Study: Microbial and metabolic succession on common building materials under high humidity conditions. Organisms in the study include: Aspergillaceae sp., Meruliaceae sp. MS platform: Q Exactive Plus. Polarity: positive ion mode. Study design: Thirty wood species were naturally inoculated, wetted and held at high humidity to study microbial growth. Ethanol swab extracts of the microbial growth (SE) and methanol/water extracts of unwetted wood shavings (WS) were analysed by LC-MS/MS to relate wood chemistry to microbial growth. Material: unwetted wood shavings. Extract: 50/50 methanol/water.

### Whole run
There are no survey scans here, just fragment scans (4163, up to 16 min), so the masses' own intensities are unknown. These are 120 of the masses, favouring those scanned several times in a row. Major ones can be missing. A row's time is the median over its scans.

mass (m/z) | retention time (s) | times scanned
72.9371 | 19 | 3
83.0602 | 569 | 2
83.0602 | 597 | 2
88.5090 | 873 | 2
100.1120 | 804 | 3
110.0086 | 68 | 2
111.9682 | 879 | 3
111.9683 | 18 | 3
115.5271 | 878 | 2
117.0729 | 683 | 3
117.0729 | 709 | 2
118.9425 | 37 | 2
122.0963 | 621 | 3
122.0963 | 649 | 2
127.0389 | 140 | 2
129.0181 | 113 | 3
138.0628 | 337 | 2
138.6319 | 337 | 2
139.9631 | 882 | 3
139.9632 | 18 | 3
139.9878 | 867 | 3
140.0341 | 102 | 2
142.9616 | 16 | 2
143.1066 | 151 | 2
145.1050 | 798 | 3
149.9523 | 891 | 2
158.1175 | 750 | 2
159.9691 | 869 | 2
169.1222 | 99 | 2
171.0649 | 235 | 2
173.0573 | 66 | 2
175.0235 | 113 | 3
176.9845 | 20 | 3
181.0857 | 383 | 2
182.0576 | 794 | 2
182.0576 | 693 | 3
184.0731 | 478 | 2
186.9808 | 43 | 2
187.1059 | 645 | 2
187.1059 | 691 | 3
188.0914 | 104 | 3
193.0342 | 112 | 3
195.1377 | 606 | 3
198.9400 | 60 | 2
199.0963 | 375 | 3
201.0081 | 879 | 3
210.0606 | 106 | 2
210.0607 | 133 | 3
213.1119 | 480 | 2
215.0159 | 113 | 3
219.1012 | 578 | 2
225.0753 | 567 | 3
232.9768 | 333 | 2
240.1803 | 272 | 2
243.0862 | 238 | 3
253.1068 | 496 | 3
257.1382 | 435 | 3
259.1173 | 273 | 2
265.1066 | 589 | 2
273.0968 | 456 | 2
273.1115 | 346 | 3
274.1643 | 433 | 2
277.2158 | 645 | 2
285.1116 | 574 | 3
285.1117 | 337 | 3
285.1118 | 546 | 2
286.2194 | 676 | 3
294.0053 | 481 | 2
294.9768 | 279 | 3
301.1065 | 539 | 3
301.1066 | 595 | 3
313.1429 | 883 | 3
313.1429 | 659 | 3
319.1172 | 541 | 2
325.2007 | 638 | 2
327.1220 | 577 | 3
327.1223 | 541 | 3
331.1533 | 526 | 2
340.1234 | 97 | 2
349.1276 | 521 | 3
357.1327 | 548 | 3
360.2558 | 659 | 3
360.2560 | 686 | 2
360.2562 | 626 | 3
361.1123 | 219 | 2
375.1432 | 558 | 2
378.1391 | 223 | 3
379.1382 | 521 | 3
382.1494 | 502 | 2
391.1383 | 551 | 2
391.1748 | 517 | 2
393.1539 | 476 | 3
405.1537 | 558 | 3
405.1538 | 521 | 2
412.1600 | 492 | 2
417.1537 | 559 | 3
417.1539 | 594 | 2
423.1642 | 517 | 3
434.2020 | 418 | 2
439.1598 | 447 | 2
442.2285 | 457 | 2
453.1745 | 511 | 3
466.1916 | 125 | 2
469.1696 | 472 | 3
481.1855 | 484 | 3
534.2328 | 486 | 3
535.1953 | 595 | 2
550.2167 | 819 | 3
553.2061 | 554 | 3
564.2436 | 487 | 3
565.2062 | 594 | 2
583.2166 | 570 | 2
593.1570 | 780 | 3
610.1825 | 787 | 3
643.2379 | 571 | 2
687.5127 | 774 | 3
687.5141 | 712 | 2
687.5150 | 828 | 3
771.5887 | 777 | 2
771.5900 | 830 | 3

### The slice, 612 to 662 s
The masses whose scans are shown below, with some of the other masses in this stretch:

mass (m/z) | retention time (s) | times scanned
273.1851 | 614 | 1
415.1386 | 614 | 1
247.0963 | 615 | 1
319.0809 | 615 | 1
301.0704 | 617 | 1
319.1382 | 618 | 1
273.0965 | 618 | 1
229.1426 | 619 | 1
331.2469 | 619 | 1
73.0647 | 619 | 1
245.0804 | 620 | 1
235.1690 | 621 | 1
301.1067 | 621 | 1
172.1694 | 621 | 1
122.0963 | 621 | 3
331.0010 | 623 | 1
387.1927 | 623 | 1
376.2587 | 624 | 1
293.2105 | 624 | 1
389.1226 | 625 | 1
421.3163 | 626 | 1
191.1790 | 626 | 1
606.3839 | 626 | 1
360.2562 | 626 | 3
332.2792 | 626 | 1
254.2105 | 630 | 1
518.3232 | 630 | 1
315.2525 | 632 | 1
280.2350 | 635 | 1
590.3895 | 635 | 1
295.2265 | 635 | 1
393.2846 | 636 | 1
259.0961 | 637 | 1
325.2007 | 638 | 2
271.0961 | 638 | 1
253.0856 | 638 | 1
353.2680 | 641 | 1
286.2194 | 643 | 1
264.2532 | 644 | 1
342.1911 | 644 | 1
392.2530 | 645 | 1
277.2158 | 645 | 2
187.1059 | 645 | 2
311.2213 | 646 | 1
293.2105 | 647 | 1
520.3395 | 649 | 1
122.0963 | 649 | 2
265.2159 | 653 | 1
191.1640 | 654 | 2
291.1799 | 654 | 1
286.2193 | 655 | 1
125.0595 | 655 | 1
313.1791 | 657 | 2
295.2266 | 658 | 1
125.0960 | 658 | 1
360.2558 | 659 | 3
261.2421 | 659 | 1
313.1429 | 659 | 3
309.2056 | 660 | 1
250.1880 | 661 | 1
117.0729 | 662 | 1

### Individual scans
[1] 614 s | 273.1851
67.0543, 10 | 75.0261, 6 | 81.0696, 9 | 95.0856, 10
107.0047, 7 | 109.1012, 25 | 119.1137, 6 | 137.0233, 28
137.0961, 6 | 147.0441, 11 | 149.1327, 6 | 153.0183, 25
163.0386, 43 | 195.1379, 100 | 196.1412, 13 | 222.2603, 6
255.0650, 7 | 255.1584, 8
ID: Ion formula probably C18H25O2+. (p = 0.63).
Peak formulas, by exact mass:
m/z 67.0543 C5H7+
m/z 81.0696 C6H9+
m/z 95.0856 C7H11+
m/z 109.1012 C8H13+
m/z 137.0961 C9H13O+
m/z 147.0441 C9H7O2+
m/z 149.1327 C11H17+
m/z 195.1379 C12H19O2+
Structure candidates for C18H24O2 [M+H]+, most likely first:
Linalyl phenylacetate, C=CC(C)(CCC=C(C)C)OC(=O)Cc1ccccc1 0.16
Geranyl phenylacetate, CC(C)=CCCC(C)=CCOC(=O)Cc1ccccc1 0.05
something else 0.79

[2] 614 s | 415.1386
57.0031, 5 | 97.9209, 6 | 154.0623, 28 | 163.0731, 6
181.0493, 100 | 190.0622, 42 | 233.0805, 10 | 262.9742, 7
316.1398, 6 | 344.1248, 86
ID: Ion formula probably C22H23O8+. (p = 0.73).
Peak formulas, by exact mass:
m/z 154.0623 C8H10O3+•
m/z 181.0493 C9H9O4+
m/z 190.0622 C11H10O3+•
m/z 233.0805 C13H13O4+
m/z 344.1248 C19H20O6+•

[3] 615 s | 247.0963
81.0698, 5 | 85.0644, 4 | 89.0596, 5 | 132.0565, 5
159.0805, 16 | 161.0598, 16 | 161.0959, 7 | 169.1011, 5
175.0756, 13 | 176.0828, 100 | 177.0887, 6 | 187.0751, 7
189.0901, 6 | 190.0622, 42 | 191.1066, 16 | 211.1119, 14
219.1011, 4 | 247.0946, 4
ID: Ion formula C14H15O4+; adduct and structure open. (p = 0.99).
Peak formulas, by exact mass:
m/z 81.0698 C6H9+
m/z 159.0805 C11H11O+
m/z 161.0598 C10H9O2+
m/z 161.0959 C11H13O+
m/z 169.1011 C13H13+
m/z 175.0756 C11H11O2+
m/z 176.0828 C11H12O2+•
m/z 187.0751 C12H11O2+
m/z 189.0901 C12H13O2+
m/z 190.0622 C11H10O3+•
m/z 191.1066 C12H15O2+
m/z 219.1011 C13H15O3+
m/z 247.0946 C14H15O4+ precursor

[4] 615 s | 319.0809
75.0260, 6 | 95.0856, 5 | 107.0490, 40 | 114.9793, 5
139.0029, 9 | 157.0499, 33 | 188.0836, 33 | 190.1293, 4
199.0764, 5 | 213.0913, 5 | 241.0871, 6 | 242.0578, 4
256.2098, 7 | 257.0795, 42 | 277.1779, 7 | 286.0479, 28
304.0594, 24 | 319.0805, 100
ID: Ion formula probably C16H15O7+. (p = 0.81).
Peak formulas, by exact mass:
m/z 107.0490 C7H7O+
m/z 157.0499 C7H9O4+
m/z 188.0836 C12H12O2+•
m/z 213.0913 C14H13O2+
m/z 242.0578 C14H10O4+•
m/z 257.0795 C15H13O4+
m/z 286.0479 C15H10O6+•
m/z 319.0805 C16H15O7+ precursor
Structure candidates for C16H14O7 [M+H]+, most likely first:
Drimiopsin D, COc1c(O)cc2oc3c(OC)c(O)cc(C)c3c(=O)c2c1O 0.13
9H-Xanthen-9-one, 1,3-dihydroxy-2,4,7-trimethoxy-, COc1ccc2oc3c(OC)c(O)c(OC)c(O)c3c(=O)c2c1 0.09
something else 0.78

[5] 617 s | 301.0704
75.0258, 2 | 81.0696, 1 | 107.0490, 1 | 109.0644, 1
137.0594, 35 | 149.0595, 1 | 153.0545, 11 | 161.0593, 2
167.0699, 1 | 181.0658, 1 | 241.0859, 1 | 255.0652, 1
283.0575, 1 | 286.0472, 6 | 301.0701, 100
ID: Ion formula C16H13O6+; adduct and structure open. (p = 1.00).
Peak formulas, by exact mass:
m/z 137.0594 C8H9O2+
m/z 153.0545 C8H9O3+
m/z 161.0593 C10H9O2+
m/z 286.0472 C15H10O6+•
m/z 301.0701 C16H13O6+ precursor

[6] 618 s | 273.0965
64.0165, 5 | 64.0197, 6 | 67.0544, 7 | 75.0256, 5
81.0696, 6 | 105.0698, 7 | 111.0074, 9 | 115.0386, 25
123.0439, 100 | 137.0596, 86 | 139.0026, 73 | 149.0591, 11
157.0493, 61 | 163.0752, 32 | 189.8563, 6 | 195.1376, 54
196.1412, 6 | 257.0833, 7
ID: Ion formula C12H17O7+; adduct and structure open. (p = 0.99).
Peak formulas, by exact mass:
m/z 67.0544 C5H7+
m/z 81.0696 C6H9+
m/z 105.0698 C8H9+
m/z 111.0074 C5H3O3+
m/z 115.0386 C5H7O3+
m/z 123.0439 C7H7O2+
m/z 137.0596 C8H9O2+
m/z 149.0591 C9H9O2+
m/z 157.0493 C7H9O4+
m/z 163.0752 C10H11O2+
Structure candidates, most likely first:
C=CCOC(=O)CC(O)(CC(=O)OCC=C)C(=O)O as [M+H]+ 0.18
CCOC(=O)CC(O)(CC(=O)OC(C)=O)C(=O)OCC as [M+H-H2O]+ 0.04
something else 0.78

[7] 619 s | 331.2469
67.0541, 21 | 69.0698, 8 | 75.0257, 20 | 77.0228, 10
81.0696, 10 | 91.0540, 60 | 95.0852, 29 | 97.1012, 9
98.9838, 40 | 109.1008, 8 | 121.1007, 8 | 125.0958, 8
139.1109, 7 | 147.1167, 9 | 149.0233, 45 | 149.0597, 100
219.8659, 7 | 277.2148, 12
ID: C18H35O5+; most likely C18H34O5 as [M+H]+. No structure assigned. A better scan would help confirm this. (p = 0.71).
Peak formulas, by exact mass:
m/z 67.0541 C5H7+
m/z 69.0698 C5H9+
m/z 77.0228 C2H5O3+
m/z 81.0696 C6H9+
m/z 91.0540 C7H7+
m/z 95.0852 C7H11+
m/z 97.1012 C7H13+
m/z 109.1008 C8H13+
m/z 121.1007 C9H13+
m/z 125.0958 C8H13O+
m/z 139.1109 C9H15O+
m/z 147.1167 C11H15+
m/z 149.0597 C9H9O2+
m/z 277.2148 C18H29O2+

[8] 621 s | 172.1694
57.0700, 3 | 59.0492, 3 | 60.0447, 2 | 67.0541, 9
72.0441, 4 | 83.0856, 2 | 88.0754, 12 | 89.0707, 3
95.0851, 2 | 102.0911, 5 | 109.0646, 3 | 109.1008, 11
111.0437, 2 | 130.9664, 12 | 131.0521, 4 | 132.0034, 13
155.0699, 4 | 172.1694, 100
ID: C10H22NO+; most likely C10H21NO as [M+H]+. No structure assigned. (p = 0.95).
Peak formulas, by exact mass:
m/z 57.0700 C4H9+
m/z 59.0492 C3H7O+
m/z 60.0447 C2H6NO+
m/z 67.0541 C5H7+
m/z 72.0441 C3H6NO+
m/z 83.0856 C6H11+
m/z 88.0754 C4H10NO+
m/z 95.0851 C7H11+
m/z 102.0911 C5H12NO+
m/z 109.1008 C8H13+
m/z 172.1694 C10H22NO+ precursor
Structure candidates for C10H21NO [M+H]+, most likely first:
Decanamide, CCCCCCCCCC(N)=O 0.23
something else 0.77

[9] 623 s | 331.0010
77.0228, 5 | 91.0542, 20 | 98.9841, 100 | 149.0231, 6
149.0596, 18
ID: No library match. Formula: undetermined. Small ions: 91.0542 C7H7+, 77.0228 C2H5O3+. Commonly read as 91.0542 (benzyl or tropylium), though other structures fit.

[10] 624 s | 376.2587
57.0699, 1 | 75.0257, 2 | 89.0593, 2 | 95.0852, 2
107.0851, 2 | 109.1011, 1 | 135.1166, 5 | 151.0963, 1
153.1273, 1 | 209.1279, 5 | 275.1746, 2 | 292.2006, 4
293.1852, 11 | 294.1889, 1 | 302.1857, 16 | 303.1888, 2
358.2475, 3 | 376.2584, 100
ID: Ion formula C21H34N3O3+; adduct and structure open. (p = 0.93).
Peak formulas, by exact mass:
m/z 57.0699 C4H9+
m/z 95.0852 C7H11+
m/z 107.0851 C8H11+
m/z 109.1011 C8H13+
m/z 135.1166 C10H15+
m/z 153.1273 C10H17O+
m/z 209.1279 C11H17N2O2+
m/z 275.1746 C16H23N2O2+
m/z 292.2006 C16H26N3O2+
m/z 293.1852 C16H25N2O3+
m/z 302.1857 C17H24N3O2+
m/z 358.2475 C21H32N3O2+
m/z 376.2584 C21H34N3O3+ precursor

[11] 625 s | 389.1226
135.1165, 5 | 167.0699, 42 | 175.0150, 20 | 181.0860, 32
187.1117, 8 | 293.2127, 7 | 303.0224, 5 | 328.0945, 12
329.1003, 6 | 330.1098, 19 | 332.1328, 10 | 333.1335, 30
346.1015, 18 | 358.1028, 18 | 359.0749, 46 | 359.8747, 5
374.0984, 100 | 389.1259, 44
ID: C20H21O8+; most likely C20H20O8 as [M+H]+. No structure assigned. (p = 0.85).
Peak formulas, by exact mass:
m/z 135.1165 C10H15+
m/z 167.0699 C9H11O3+
m/z 181.0860 C10H13O3+
m/z 187.1117 C13H15O+
m/z 328.0945 C18H16O6+•
m/z 329.1003 C18H17O6+
m/z 330.1098 C18H18O6+•
m/z 333.1335 C18H21O6+
m/z 358.1028 C19H18O7+•
m/z 359.0749 C18H15O8+
m/z 374.0984 C19H18O8+•
m/z 389.1259 C20H21O8+ precursor
Structure candidates for C20H20O8 [M+H]+, most likely first:
COc1cc(OC)c(-c2cc3cc(OC)c(O)c(OC)c3oc2=O)cc1OC (in silico) 0.08
COc1ccc(-c2c(O)c3c(OC)c(OC)c(OC)cc3oc2=O)cc1OC 0.04
COc1ccc(OC)c(-c2oc3c(OC)c(OC)c(OC)cc3c(=O)c2O)c1 0.04
COc1cc2cc(-c3cc(OC)c(OC)c(OC)c3)c(=O)oc2c(OC)c1O 0.03
something else 0.81

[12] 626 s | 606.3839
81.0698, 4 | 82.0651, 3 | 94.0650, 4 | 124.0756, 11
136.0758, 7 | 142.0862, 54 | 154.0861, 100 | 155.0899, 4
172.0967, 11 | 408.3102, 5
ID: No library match. Ranked ion formulas (unconfirmed): C30H56NO11+ 0.80. If C30H56NO11+: assigned product ions: 408.3102 C24H42NO4+, 172.0967 C8H14NO3+, 154.0861 C8H12NO2+.

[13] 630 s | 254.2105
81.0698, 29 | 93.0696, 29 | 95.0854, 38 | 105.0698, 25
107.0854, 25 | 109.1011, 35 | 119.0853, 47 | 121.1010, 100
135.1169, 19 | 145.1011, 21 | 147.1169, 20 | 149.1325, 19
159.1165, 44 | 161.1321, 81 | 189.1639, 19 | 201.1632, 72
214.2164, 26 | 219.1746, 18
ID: Ion formula C15H28NO2+; adduct and structure open. (p = 1.00).
Peak formulas, by exact mass:
m/z 81.0698 C6H9+
m/z 93.0696 C7H9+
m/z 95.0854 C7H11+
m/z 105.0698 C8H9+
m/z 107.0854 C8H11+
m/z 109.1011 C8H13+
m/z 119.0853 C9H11+
m/z 121.1010 C9H13+
m/z 135.1169 C10H15+
m/z 149.1325 C11H17+
m/z 159.1165 C12H15+
m/z 161.1321 C12H17+
m/z 189.1639 C14H21+
m/z 201.1632 C15H21+
m/z 219.1746 C15H23O+

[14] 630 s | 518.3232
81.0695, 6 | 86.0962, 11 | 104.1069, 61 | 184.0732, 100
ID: [M+H]+ of LPC 18:3, C26H48NO7P (rule-based lipid annotation).
Peak formulas, by exact mass:
m/z 81.0695 C6H9+
m/z 86.0962 C5H12N+
m/z 104.1069 C5H14NO+
m/z 184.0732 C5H15NO4P+

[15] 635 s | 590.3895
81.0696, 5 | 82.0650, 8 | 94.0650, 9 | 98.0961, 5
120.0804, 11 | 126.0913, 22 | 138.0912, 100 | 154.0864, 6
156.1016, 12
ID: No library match. Ranked ion formulas (unconfirmed): C30H56NO10+ 0.78. If C30H56NO10+: peaks explained: 156.1016 C8H14NO2+, 154.0864 C8H12NO2+, 81.0696 C6H9+.

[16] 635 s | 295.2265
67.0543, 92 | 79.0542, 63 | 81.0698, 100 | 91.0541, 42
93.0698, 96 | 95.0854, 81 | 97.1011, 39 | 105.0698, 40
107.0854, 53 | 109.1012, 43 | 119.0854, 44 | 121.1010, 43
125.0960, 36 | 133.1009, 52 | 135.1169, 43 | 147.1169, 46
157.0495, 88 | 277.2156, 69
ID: C18H31O3+; most likely C18H30O3 as [M+H]+. No structure assigned. (p = 0.82). Class: Fatty Acyls.
Peak formulas, by exact mass:
m/z 67.0543 C5H7+
m/z 79.0542 C6H7+
m/z 81.0698 C6H9+
m/z 91.0541 C7H7+
m/z 93.0698 C7H9+
m/z 95.0854 C7H11+
m/z 97.1011 C7H13+
m/z 105.0698 C8H9+
m/z 107.0854 C8H11+
m/z 109.1012 C8H13+
m/z 119.0854 C9H11+
m/z 121.1010 C9H13+
m/z 125.0960 C8H13O+
m/z 133.1009 C10H13+
m/z 135.1169 C10H15+
m/z 147.1169 C11H15+
m/z 277.2156 C18H29O2+

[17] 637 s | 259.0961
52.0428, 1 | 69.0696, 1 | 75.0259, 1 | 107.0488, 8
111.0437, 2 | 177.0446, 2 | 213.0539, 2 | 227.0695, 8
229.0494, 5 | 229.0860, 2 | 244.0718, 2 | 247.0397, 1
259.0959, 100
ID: Ion formula C15H15O4+; adduct and structure open. (p = 0.93).
Peak formulas, by exact mass:
m/z 69.0696 C5H9+
m/z 107.0488 C7H7O+
m/z 111.0437 C6H7O2+
m/z 213.0539 C13H9O3+
m/z 227.0695 C14H11O3+
m/z 229.0494 C13H9O4+
m/z 229.0860 C14H13O3+
m/z 244.0718 C14H12O4+•
m/z 259.0959 C15H15O4+ precursor

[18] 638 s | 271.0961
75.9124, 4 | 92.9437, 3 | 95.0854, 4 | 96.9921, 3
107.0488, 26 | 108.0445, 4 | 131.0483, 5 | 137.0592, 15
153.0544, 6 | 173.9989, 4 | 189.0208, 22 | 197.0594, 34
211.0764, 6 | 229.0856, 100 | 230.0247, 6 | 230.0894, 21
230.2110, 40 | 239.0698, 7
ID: C16H15O4+; most likely C16H14O4 as [M+H]+. No structure assigned. (p = 0.72).
Peak formulas, by exact mass:
m/z 107.0488 C7H7O+
m/z 131.0483 C9H7O+
m/z 137.0592 C8H9O2+
m/z 153.0544 C8H9O3+
m/z 197.0594 C13H9O2+
m/z 229.0856 C14H13O3+
m/z 239.0698 C15H11O3+

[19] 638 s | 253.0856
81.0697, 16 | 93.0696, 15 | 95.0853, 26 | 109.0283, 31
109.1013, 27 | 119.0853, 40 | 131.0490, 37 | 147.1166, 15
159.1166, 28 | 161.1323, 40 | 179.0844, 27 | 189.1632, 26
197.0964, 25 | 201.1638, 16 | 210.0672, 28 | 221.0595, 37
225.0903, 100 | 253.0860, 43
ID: Ion formula C16H13O3+; adduct and structure open. (p = 1.00).
Peak formulas, by exact mass:
m/z 109.0283 C6H5O2+
m/z 131.0490 C9H7O+
m/z 179.0844 C14H11+
m/z 197.0964 C14H13O+
m/z 210.0672 C14H10O2+•
m/z 221.0595 C15H9O2+
m/z 225.0903 C15H13O2+
m/z 253.0860 C16H13O3+ precursor

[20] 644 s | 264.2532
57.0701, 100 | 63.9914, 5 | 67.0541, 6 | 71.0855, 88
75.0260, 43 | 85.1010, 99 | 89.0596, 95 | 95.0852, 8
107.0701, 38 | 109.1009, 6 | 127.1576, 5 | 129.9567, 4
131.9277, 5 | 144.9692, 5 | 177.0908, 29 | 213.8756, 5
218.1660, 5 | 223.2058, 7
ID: C14H34NO3+; most likely C14H30O3 as [M+NH4]+. No structure assigned. (p = 0.93).
Peak formulas, by exact mass:
m/z 57.0701 C4H9+
m/z 67.0541 C5H7+
m/z 71.0855 C5H11+
m/z 85.1010 C6H13+
m/z 95.0852 C7H11+
m/z 107.0701 C4H11O3+
m/z 109.1009 C8H13+
Structure candidates for C14H30O3 [M+NH4]+, most likely first:
2-(2-decoxyethoxy)ethanol, CCCCCCCCCCOCCOCCO 0.13
2-[2-(7-methylnonoxy)ethoxy]ethanol, CCC(C)CCCCCCOCCOCCO 0.10
2-[2-(8-methylnonoxy)ethoxy]ethanol, CC(C)CCCCCCCOCCOCCO 0.05
2-[2-(3-methylnonoxy)ethoxy]ethanol, CCCCCCC(C)CCOCCOCCO 0.03
CC(C)CCCC(C)CCOCCOCCO (in silico) 0.03
something else 0.66

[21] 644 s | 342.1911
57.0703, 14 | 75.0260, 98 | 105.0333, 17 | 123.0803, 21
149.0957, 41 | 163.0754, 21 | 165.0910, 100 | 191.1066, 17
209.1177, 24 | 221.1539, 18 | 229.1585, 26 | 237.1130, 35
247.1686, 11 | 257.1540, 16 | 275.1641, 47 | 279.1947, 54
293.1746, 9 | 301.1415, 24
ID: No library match. Formula: undetermined. Small ions: 149.0957 C10H13O+, 123.0803 C8H11O+, 57.0703 C4H9+.

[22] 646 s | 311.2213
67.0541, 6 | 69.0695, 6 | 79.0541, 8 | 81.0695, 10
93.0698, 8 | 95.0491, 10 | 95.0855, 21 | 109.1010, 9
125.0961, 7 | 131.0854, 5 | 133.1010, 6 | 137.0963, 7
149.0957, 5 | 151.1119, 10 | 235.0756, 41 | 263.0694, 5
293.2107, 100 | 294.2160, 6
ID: C18H31O4+; most likely C18H30O4 as [M+H]+. No structure assigned. (p = 0.92).
Peak formulas, by exact mass:
m/z 67.0541 C5H7+
m/z 69.0695 C5H9+
m/z 79.0541 C6H7+
m/z 81.0695 C6H9+
m/z 93.0698 C7H9+
m/z 95.0491 C6H7O+
m/z 95.0855 C7H11+
m/z 109.1010 C8H13+
m/z 125.0961 C8H13O+
m/z 131.0854 C10H11+
m/z 133.1010 C10H13+
m/z 137.0963 C9H13O+
m/z 149.0957 C10H13O+
m/z 151.1119 C10H15O+
m/z 293.2107 C18H29O3+

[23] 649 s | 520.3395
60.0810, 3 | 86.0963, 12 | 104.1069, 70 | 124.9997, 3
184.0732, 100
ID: LPC 18:2, C26H50NO7P, [M+H]+; lysophosphatidylcholine by its class-specific fragments.
Peak formulas, by exact mass:
m/z 86.0963 C5H12N+
m/z 104.1069 C5H14NO+
m/z 184.0732 C5H15NO4P+

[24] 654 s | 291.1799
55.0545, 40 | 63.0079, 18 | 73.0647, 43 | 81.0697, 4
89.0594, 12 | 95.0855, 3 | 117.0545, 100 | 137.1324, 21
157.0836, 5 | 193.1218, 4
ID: C14H27O6+; most likely C14H26O6 as [M+H]+. No structure assigned. (p = 0.93).
Peak formulas, by exact mass:
m/z 55.0545 C4H7+
m/z 63.0079 CH3O3+
m/z 73.0647 C4H9O+
m/z 81.0697 C6H9+
m/z 89.0594 C4H9O2+
m/z 117.0545 C5H9O3+
m/z 137.1324 C10H17+
m/z 193.1218 C12H17O2+
Structure candidates for C14H26O6 [M+H]+, most likely first:
CC(OC(=O)OC(C)(C)C)C(C)OC(=O)OC(C)(C)C 0.08
CC(C)COC(=O)OC(C)C(C)OC(=O)OCC(C)C 0.04
butan-2-yl 3-butan-2-yloxycarbonyloxybutan-2-yl carbonate, CCC(C)OC(=O)OC(C)C(C)OC(=O)OC(C)CC 0.04
something else 0.84

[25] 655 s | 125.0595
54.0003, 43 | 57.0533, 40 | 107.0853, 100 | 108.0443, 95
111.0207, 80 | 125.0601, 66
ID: Ion formula probably C7H9O2+. Possibly formed in the source.

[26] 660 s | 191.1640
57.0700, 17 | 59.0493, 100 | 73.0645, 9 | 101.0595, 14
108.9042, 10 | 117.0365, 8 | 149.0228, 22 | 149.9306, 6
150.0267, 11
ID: C10H23O3+; most likely C10H22O3 as [M+H]+. No structure assigned. (p = 0.97). Class: Organooxygen compounds.
Peak formulas, by exact mass:
m/z 57.0700 C4H9+
m/z 59.0493 C3H7O+
m/z 73.0645 C4H9O+
m/z 101.0595 C5H9O2+
Structure candidates for C10H22O3 [M+H]+, most likely first:
1-(1-butoxypropan-2-yloxy)propan-2-ol, CCCCOCC(C)OCC(C)O 0.17
3-(3-butoxypropoxy)propan-1-ol, CCCCOCCCOCCCO (in silico) 0.03
something else 0.80

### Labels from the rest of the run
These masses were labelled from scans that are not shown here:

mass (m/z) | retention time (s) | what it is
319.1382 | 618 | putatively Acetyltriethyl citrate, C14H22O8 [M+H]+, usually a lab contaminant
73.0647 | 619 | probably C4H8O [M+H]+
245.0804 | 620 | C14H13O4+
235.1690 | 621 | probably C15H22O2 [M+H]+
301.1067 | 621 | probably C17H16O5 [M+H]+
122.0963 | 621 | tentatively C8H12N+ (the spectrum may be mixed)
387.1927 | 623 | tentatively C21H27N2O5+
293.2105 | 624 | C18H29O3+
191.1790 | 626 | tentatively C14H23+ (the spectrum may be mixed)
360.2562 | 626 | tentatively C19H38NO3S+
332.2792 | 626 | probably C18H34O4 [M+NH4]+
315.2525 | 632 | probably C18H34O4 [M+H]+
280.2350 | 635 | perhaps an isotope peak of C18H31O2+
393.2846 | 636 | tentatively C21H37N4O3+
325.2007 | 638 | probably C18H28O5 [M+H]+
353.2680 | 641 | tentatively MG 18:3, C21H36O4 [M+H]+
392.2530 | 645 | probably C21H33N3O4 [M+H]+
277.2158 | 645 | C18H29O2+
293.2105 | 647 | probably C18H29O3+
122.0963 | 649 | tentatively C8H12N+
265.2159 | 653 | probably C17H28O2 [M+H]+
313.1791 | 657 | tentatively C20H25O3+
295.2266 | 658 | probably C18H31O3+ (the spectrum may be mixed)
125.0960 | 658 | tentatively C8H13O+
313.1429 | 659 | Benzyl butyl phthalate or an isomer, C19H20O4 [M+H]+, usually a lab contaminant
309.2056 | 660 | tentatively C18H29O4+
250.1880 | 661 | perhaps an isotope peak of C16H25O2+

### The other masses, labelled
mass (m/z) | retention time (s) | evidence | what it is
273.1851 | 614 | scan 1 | tentatively C18H25O2+
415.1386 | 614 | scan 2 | tentatively C22H23O8+
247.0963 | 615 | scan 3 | C14H15O4+
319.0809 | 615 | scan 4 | tentatively C16H15O7+
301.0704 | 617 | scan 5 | C16H13O6+
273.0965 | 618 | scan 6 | C12H17O7+
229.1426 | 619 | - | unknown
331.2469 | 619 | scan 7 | probably C18H34O5 [M+H]+
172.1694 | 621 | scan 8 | probably C10H21NO [M+H]+
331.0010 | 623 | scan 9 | unknown
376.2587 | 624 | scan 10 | C21H34N3O3+
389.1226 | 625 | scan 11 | probably C20H20O8 [M+H]+
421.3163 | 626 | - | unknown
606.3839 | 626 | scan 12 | unknown
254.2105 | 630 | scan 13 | C15H28NO2+
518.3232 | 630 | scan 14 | LPC 18:3, C26H48NO7P [M+H]+
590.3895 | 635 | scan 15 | unknown
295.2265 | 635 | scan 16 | probably C18H30O3 [M+H]+
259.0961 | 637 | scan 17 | C15H15O4+
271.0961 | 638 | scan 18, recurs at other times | probably C16H14O4 [M+H]+ (perhaps background, or a peak's tail)
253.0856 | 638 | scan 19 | C16H13O3+
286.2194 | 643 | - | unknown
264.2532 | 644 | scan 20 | probably C14H30O3 [M+NH4]+
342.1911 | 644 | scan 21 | unknown
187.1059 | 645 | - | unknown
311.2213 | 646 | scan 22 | probably C18H30O4 [M+H]+
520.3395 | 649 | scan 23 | LPC 18:2, C26H50NO7P [M+H]+
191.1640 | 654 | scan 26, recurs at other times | probably C10H22O3 [M+H]+ (perhaps background, or a peak's tail)
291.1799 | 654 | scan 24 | probably C14H26O6 [M+H]+
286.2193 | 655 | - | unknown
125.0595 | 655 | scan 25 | tentatively C7H9O2+
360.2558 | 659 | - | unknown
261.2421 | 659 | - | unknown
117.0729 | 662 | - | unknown